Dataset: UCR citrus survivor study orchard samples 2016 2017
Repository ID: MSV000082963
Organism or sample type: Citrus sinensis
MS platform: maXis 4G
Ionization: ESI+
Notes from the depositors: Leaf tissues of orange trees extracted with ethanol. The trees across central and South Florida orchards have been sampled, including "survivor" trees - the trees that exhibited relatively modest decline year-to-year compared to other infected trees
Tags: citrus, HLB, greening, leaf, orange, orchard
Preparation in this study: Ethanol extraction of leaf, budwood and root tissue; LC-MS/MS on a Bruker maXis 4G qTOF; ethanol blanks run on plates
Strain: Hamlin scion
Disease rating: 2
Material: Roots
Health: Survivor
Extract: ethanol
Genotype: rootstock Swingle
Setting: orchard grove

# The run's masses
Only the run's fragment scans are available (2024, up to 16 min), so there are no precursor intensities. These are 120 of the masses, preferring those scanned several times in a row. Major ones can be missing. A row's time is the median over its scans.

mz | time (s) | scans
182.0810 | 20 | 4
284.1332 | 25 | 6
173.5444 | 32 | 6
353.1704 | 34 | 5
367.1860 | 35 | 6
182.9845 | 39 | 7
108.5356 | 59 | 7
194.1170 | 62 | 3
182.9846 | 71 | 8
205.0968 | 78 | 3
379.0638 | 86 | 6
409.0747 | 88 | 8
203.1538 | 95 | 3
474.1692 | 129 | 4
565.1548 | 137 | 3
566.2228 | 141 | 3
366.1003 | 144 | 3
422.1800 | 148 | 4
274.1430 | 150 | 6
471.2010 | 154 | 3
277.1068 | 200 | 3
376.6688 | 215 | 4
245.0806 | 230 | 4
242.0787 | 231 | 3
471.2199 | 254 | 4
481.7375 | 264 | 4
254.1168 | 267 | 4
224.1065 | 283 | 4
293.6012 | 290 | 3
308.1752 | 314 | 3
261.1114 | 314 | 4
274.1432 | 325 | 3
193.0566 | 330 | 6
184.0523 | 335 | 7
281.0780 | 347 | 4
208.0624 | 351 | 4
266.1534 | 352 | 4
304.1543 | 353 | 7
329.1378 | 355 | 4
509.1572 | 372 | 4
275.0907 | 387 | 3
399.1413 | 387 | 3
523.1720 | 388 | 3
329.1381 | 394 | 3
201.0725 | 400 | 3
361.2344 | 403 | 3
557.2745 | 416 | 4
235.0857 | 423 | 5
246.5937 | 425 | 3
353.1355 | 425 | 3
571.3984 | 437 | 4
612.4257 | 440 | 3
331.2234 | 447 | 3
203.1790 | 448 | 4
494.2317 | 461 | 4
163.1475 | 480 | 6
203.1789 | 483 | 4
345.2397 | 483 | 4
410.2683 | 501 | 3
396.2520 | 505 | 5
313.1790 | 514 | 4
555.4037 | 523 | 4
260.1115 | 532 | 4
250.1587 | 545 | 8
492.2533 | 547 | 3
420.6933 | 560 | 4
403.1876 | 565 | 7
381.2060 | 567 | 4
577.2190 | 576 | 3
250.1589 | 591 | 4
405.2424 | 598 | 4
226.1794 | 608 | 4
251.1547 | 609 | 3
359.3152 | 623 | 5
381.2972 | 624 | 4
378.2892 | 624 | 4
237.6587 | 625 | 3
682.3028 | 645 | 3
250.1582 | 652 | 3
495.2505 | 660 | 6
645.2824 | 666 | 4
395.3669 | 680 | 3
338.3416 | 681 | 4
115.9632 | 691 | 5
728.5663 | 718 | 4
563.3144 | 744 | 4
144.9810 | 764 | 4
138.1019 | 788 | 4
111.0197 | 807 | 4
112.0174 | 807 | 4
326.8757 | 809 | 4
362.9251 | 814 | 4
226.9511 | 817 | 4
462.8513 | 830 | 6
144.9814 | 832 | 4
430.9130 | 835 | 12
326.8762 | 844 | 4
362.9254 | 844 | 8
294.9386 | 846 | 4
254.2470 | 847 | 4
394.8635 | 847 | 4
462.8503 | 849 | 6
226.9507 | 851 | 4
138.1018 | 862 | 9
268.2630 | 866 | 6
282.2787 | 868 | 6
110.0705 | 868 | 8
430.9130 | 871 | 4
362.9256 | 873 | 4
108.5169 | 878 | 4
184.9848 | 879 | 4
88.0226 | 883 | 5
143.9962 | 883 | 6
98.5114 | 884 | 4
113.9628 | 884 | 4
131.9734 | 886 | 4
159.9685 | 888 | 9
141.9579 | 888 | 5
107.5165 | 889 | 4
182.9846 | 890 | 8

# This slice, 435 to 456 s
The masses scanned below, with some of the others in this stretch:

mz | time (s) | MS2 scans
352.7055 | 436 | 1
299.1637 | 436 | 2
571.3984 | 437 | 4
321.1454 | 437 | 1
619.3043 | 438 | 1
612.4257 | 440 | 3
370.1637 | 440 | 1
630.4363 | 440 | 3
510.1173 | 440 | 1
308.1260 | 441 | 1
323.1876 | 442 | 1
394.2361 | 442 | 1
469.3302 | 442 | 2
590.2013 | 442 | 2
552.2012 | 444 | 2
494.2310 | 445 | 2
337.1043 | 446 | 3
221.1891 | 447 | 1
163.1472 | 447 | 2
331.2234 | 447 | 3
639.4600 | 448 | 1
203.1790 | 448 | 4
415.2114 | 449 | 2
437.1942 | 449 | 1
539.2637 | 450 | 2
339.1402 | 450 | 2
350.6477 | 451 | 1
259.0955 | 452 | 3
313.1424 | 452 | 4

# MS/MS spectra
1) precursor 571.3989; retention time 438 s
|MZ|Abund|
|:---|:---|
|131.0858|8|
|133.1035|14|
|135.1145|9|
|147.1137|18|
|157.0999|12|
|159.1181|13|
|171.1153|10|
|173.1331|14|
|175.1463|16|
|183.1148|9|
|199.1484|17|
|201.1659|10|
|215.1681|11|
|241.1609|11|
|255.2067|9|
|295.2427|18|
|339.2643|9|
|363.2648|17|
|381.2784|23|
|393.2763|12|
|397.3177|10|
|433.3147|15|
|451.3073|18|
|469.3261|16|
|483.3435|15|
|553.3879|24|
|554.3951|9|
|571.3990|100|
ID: Best ion formula, uncertain: C35H55O6+. Estimated probability 0.84.
Peak assignments: 131.0858: C10H11+ | 157.0999: C12H13+ | 171.1153: C13H15+ | 173.1331: C13H17+ | 175.1463: C13H19+ | 199.1484: C15H19+ | 295.2427: C22H31+ | 363.2648: C26H35O+ | 381.2784: C26H37O2+ | 393.2763: C27H37O2+ | 451.3073: C26H43O6+ | 483.3435: C31H47O4+ (loss of C4H8O2) | 553.3879: C35H53O5+ (loss of H2O) | 571.3990: precursor

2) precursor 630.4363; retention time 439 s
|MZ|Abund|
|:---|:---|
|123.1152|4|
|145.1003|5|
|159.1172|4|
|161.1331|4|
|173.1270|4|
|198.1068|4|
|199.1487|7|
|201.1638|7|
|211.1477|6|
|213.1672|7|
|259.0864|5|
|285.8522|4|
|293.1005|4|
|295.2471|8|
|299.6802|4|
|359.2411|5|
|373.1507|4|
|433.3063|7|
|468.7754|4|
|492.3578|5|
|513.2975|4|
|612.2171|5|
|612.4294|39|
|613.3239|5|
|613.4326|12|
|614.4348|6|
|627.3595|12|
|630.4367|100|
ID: Best ion formula, uncertain: C37H60NO7+. This ion alone may not settle the call. Estimated probability 0.74.
Peak assignments: 145.1003: C11H13+ | 159.1172: C12H15+ | 161.1331: C12H17+ | 199.1487: C15H19+ | 201.1638: C15H21+ | 211.1477: C16H19+ | 293.1005: C15H17O6+ | 359.2411: C19H35O6+ | 612.4294: C37H58NO6+ (loss of H2O) | 630.4367: precursor

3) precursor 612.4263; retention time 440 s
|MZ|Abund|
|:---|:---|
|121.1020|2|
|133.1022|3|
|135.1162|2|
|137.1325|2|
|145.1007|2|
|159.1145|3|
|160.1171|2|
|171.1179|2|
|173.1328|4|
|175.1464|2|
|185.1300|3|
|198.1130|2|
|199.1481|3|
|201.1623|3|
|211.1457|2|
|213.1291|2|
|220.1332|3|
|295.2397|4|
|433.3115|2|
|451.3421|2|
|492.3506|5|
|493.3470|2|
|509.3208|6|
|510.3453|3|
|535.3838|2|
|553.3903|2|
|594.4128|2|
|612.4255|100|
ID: Best ion formula, uncertain: C37H58NO6+. Estimated probability 0.80.
Peak assignments: 121.1020: C9H13+ | 133.1022: C10H13+ | 135.1162: C10H15+ | 137.1325: C10H17+ | 145.1007: C11H13+ | 171.1179: C13H15+ | 173.1328: C13H17+ | 175.1464: C13H19+ | 198.1130: C10H16NO3+ | 199.1481: C15H19+ | 201.1623: C15H21+ | 220.1332: C13H18NO2+ | 295.2397: C22H31+ | 433.3115: C30H41O2+ | 451.3421: C27H47O5+ | 492.3506: C32H46NO3+ | 493.3470: C36H45O+ | 509.3208: C32H45O5+ | 553.3903: C35H53O5+ (loss of C2H5NO) | 594.4128: C37H56NO5+ (loss of H2O) | 612.4255: precursor

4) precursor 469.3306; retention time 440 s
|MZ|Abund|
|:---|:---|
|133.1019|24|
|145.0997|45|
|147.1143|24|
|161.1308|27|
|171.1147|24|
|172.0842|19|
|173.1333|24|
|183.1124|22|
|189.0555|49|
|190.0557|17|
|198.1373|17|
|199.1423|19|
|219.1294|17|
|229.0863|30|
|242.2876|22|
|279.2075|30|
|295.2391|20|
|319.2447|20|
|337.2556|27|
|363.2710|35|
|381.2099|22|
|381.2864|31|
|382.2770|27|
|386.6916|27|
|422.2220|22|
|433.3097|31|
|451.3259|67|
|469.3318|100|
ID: Best ion formula, uncertain: C30H45O4+. Some main peaks are unassigned, so the spectrum may be mixed.

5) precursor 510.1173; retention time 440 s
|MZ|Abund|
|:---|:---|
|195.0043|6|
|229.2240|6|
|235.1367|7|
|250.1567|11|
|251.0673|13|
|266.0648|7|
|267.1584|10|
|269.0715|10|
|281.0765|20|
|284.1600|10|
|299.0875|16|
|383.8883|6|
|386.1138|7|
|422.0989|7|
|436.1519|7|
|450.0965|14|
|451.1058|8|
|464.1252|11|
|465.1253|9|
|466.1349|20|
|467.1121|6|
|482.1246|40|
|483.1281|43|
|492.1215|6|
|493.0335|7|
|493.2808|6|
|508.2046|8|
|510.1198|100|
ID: Mass differences fit CO to 482.1246, HNCO to 467.1121, C2H4O2 to 450.0965.

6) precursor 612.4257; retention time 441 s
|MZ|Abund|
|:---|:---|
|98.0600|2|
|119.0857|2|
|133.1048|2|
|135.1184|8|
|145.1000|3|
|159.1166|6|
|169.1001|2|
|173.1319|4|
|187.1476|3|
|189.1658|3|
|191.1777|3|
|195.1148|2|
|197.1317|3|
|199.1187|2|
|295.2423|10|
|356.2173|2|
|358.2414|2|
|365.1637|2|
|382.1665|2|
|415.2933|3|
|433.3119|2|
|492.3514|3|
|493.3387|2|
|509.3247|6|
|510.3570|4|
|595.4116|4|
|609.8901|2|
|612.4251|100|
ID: Best ion formula, uncertain: C37H58NO6+. Estimated probability 0.82.
Peak assignments: 98.0600: C5H8NO+ | 119.0857: C9H11+ | 145.1000: C11H13+ | 159.1166: C12H15+ | 169.1001: C13H13+ | 173.1319: C13H17+ | 187.1476: C14H19+ | 191.1777: C14H23+ | 195.1148: C15H15+ | 197.1317: C15H17+ | 295.2423: C22H31+ | 433.3119: C30H41O2+ | 509.3247: C32H45O5+ | 510.3570: C32H48NO4+ | 612.4251: precursor

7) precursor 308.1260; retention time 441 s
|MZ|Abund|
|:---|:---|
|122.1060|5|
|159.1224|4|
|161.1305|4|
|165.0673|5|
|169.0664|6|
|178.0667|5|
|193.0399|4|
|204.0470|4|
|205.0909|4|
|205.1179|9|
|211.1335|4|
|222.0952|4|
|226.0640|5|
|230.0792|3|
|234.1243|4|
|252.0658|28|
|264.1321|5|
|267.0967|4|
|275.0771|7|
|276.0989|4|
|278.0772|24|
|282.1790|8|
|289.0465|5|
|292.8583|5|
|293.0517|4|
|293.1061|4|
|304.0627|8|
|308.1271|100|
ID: Best ion formula, uncertain: C19H18NO3+. A better scan would help confirm this.

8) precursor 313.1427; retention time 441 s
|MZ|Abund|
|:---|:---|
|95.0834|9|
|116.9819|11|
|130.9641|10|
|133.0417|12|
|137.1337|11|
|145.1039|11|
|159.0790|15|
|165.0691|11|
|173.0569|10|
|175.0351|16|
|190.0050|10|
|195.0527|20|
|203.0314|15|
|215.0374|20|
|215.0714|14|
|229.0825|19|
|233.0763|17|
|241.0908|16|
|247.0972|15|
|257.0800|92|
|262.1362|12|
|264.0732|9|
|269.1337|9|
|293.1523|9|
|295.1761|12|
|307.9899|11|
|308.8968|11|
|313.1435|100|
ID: C19H21O4+; most likely C19H20O4 as [M+H]+. No structure assigned.

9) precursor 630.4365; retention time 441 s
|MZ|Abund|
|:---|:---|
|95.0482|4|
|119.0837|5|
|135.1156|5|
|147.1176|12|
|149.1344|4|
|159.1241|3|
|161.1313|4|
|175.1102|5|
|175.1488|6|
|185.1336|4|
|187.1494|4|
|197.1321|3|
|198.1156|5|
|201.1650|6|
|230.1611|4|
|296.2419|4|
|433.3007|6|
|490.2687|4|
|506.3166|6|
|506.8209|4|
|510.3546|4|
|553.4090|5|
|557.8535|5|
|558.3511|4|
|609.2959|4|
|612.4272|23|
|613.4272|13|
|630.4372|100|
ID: Best ion formula, uncertain: C37H60NO7+. This ion alone may not settle the call. Estimated probability 0.76.
Peak assignments: 95.0482: C6H7O+ | 135.1156: C10H15+ | 147.1176: C11H15+ | 161.1313: C12H17+ | 175.1102: C12H15O+ | 175.1488: C13H19+ | 185.1336: C14H17+ | 187.1494: C14H19+ | 197.1321: C15H17+ | 201.1650: C15H21+ | 510.3546: C32H48NO4+ | 553.4090: C32H57O7+ (loss of C5H3N) | 612.4272: C37H58NO6+ (loss of H2O) | 630.4372: precursor

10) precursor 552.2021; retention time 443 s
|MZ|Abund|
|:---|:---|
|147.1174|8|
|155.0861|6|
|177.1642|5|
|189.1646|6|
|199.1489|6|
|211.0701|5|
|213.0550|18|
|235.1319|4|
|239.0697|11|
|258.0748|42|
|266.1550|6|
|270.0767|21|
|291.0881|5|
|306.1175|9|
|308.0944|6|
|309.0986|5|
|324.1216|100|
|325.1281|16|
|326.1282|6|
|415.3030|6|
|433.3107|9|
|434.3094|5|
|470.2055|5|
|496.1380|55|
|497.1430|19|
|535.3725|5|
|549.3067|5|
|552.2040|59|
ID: Best ion formula, uncertain: C33H30NO7+. Estimated probability 0.60.
Peak assignments: 147.1174: C11H15+ | 155.0861: C12H11+ | 199.1489: C15H19+ | 213.0550: C13H9O3+ | 235.1319: C14H19O3+ | 239.0697: C15H11O3+ | 258.0748: C14H12NO4+ | 266.1550: C18H20NO+ | 270.0767: C15H12NO4+ | 324.1216: C19H18NO4+ | 325.1281: C16H21O7+ | 496.1380: C29H22NO7+ (loss of C4H8) | 552.2040: precursor

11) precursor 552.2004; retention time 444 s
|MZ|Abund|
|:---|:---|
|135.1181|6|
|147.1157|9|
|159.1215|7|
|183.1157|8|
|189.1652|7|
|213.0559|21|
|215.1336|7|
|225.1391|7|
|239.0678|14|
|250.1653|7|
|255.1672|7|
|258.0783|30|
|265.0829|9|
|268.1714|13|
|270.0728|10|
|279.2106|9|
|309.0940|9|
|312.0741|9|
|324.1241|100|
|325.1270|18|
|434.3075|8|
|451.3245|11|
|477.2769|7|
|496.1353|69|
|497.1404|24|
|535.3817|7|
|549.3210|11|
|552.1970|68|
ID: Mass differences fit C4H8 to 496.1353. Small ions: 135.1181 C10H15+.

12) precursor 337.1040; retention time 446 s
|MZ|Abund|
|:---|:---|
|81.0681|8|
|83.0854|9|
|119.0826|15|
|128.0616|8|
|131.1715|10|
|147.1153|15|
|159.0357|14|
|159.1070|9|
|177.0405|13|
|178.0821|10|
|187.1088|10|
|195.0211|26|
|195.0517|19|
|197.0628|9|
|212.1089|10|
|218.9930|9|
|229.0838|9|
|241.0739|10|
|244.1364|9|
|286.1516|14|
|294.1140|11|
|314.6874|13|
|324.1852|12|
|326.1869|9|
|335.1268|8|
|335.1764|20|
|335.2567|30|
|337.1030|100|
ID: Best ion formula, uncertain: C18H18NaO5+. This ion alone may not settle the call.

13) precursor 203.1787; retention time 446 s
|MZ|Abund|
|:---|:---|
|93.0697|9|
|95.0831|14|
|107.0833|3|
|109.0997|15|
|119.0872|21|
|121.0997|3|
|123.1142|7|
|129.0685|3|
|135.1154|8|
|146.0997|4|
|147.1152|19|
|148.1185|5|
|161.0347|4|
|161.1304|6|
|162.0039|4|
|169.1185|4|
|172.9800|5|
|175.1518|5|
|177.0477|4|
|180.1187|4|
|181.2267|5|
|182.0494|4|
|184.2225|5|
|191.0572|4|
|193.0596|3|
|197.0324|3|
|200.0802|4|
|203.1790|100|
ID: The ion is C15H23+.

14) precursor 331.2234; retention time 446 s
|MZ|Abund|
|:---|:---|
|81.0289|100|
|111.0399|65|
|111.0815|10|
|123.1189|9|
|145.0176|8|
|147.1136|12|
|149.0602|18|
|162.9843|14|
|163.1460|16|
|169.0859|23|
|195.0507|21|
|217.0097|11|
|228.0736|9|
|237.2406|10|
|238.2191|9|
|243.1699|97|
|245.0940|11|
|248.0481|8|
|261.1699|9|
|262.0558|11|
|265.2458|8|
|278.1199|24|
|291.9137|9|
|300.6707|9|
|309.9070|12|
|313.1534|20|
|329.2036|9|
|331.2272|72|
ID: Formula candidates: C16H31N2O5+ 0.16. Small ions: 111.0815 C7H11O+.

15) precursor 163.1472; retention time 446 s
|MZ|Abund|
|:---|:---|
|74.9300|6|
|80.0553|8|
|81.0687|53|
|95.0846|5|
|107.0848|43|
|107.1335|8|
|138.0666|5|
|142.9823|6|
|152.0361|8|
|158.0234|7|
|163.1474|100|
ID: The ion is C12H19+. A better scan would help confirm this. Estimated probability 0.98.
Peak assignments: 81.0687: C6H9+ (loss of C6H10) | 95.0846: C7H11+ (loss of C5H8) | 107.0848: C8H11+ (loss of C4H8) | 163.1474: precursor

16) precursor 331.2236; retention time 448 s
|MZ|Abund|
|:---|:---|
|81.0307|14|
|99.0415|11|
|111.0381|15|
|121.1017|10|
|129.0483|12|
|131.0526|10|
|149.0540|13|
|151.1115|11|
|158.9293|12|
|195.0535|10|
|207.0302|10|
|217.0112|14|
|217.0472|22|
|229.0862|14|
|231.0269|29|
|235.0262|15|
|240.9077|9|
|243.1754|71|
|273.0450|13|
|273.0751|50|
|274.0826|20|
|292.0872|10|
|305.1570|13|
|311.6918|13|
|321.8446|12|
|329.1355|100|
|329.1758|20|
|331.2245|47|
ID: Best ion formula, uncertain: C19H32NaO3+. A better scan would help confirm this. Some main peaks are unassigned, so the spectrum may be mixed.

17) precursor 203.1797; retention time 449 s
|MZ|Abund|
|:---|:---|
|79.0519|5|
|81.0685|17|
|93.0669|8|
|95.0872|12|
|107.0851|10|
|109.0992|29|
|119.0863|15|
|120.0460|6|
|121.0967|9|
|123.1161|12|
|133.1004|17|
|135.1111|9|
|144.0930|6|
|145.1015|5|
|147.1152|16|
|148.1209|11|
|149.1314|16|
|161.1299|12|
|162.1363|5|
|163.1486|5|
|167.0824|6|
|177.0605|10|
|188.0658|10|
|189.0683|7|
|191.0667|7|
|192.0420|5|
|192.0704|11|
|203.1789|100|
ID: The ion is C15H23+.

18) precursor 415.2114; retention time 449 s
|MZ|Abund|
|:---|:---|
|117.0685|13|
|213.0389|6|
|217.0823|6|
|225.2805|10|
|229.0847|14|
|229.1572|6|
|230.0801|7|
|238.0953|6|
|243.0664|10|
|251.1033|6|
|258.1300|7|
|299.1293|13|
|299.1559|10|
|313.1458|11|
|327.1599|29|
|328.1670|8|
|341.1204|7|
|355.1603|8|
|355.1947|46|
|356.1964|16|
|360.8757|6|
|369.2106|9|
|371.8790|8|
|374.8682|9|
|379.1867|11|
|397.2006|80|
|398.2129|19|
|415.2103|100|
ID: Best ion formula, uncertain: C24H31O6+. Estimated probability 0.63.
Peak assignments: 117.0685: C9H9+ | 213.0389: C9H9O6+ | 229.0847: C14H13O3+ | 229.1572: C16H21O+ | 243.0664: C14H11O4+ | 299.1293: C18H19O4+ | 313.1458: C19H21O4+ | 327.1599: C20H23O4+ (loss of C4H8O2) | 379.1867: C24H27O4+ (loss of 2 H2O) | 397.2006: C24H29O5+ (loss of H2O) | 415.2103: precursor

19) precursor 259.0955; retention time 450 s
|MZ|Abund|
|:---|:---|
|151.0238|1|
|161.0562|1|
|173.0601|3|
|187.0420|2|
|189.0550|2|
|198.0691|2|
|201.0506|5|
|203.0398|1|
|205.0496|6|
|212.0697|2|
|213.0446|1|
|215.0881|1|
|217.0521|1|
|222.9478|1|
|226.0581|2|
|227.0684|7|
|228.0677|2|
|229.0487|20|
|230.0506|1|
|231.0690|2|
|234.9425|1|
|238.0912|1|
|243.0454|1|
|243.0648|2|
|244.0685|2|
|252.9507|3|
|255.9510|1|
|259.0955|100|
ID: C15H15O4+; most likely C15H14O4 as [M+H]+. No structure assigned. Estimated probability 0.81. Likely class: Coumarins and derivatives.
Peak assignments: 173.0601: C11H9O2+ (loss of C4H6O2) | 189.0550: C11H9O3+ (loss of C4H6O) | 205.0496: C11H9O4+ (loss of C4H6) | 227.0684: C14H11O3+ (loss of CH4O) | 229.0487: C13H9O4+ (loss of C2H6) | 243.0648: C14H11O4+ (loss of CH4) | 259.0955: precursor
Structure candidates for C15H14O4 [M+H]+, most likely first: 18% Alloxanthoxyletin, COc1cc2oc(=O)ccc2c2c1C=CC(C)(C)O2 | 15% 4-methoxy-8,8-dimethylpyrano[2,3-f]chromen-2-one, COc1cc(=O)oc2c3c(ccc12)OC(C)(C)C=C3 | 8% Xanthoxyletin, COc1c2c(cc3oc(=O)ccc13)OC(C)(C)C=C2 | 5% 5-Methoxyseselin, COc1cc2c(c3oc(=O)ccc13)C=CC(C)(C)O2 | 54% not listed

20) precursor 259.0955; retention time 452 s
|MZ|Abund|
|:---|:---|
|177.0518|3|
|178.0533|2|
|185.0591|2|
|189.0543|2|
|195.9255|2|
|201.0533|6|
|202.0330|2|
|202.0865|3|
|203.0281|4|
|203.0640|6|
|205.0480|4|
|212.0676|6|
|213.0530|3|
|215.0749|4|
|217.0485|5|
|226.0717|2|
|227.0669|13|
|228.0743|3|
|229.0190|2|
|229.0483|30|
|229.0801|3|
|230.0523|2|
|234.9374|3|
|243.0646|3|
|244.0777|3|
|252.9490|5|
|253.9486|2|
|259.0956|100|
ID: The ion is C15H15O4+. A better scan would help confirm this. Estimated probability 0.97.
Peak assignments: 185.0591: C12H9O2+ (loss of C3H6O2) | 189.0543: C11H9O3+ (loss of C4H6O) | 201.0533: C12H9O3+ (loss of C3H6O) | 205.0480: C11H9O4+ (loss of C4H6) | 213.0530: C13H9O3+ (loss of C2H6O) | 217.0485: C12H9O4+ (loss of C3H6) | 229.0483: C13H9O4+ (loss of C2H6) | 243.0646: C14H11O4+ (loss of CH4) | 259.0956: precursor
Structure candidates for C15H14O4 [M+H]+, most likely first: 6% 5-Methoxyseselin, COc1cc2c(c3oc(=O)ccc13)C=CC(C)(C)O2 | 4% 4-methoxy-8,8-dimethylpyrano[2,3-f]chromen-2-one, COc1cc(=O)oc2c3c(ccc12)OC(C)(C)C=C3 | 4% Xanthoxyletin, COc1c2c(cc3oc(=O)ccc13)OC(C)(C)C=C2 | 3% COc1cc2oc(=O)c3c(c2cc1O)C1CCCC31 | 83% not listed

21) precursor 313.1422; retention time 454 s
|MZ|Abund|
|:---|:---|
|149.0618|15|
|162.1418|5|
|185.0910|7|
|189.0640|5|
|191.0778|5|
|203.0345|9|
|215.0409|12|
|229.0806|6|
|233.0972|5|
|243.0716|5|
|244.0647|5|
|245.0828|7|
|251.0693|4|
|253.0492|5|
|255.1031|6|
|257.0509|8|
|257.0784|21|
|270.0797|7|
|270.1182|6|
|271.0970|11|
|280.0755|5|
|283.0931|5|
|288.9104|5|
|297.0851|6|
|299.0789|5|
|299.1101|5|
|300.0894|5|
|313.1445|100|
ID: The ion is C19H21O4+. A better scan would help confirm this.

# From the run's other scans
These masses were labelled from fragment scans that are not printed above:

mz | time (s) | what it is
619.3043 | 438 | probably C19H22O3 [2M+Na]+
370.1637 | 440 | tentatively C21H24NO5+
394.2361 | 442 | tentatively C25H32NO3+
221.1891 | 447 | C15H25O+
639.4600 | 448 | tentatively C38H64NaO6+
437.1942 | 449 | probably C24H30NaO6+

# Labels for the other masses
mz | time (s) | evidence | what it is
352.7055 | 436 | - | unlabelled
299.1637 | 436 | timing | probably [M+H]+ of the molecule that gives 619.3043 (C19H22O3)
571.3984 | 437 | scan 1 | tentatively C35H55O6+
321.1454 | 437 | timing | probably [M+Na]+ of the molecule that gives 619.3043 (C19H22O3)
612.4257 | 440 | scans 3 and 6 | tentatively C37H58NO6+
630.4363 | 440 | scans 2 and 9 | tentatively C37H60NO7+
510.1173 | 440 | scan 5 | unlabelled
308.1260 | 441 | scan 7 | tentatively C19H18NO3+
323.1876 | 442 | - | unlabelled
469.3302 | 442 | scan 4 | tentatively C30H45O4+ (the spectrum may be mixed)
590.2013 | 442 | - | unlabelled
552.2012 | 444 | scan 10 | tentatively C33H30NO7+
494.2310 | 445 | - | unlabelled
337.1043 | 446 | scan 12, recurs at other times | tentatively C18H18NaO5+ (perhaps background, or a peak's tail)
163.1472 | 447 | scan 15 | probably C12H19+
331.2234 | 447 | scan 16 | tentatively C19H32NaO3+ (the spectrum may be mixed)
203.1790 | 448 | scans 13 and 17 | probably C15H23+
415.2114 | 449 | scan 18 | tentatively C24H31O6+
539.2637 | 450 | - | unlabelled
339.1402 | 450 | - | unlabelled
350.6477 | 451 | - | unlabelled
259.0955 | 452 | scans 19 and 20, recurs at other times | probably C15H14O4 [M+H]+ (perhaps background, or a peak's tail)
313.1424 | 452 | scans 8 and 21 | probably C19H20O4 [M+H]+

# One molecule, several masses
- At 438 s, 3 masses probably come from one molecule, C19H22O3: 619.3043 [2M+Na]+, 299.1637 [M+H]+ and 321.1454 [M+Na]+.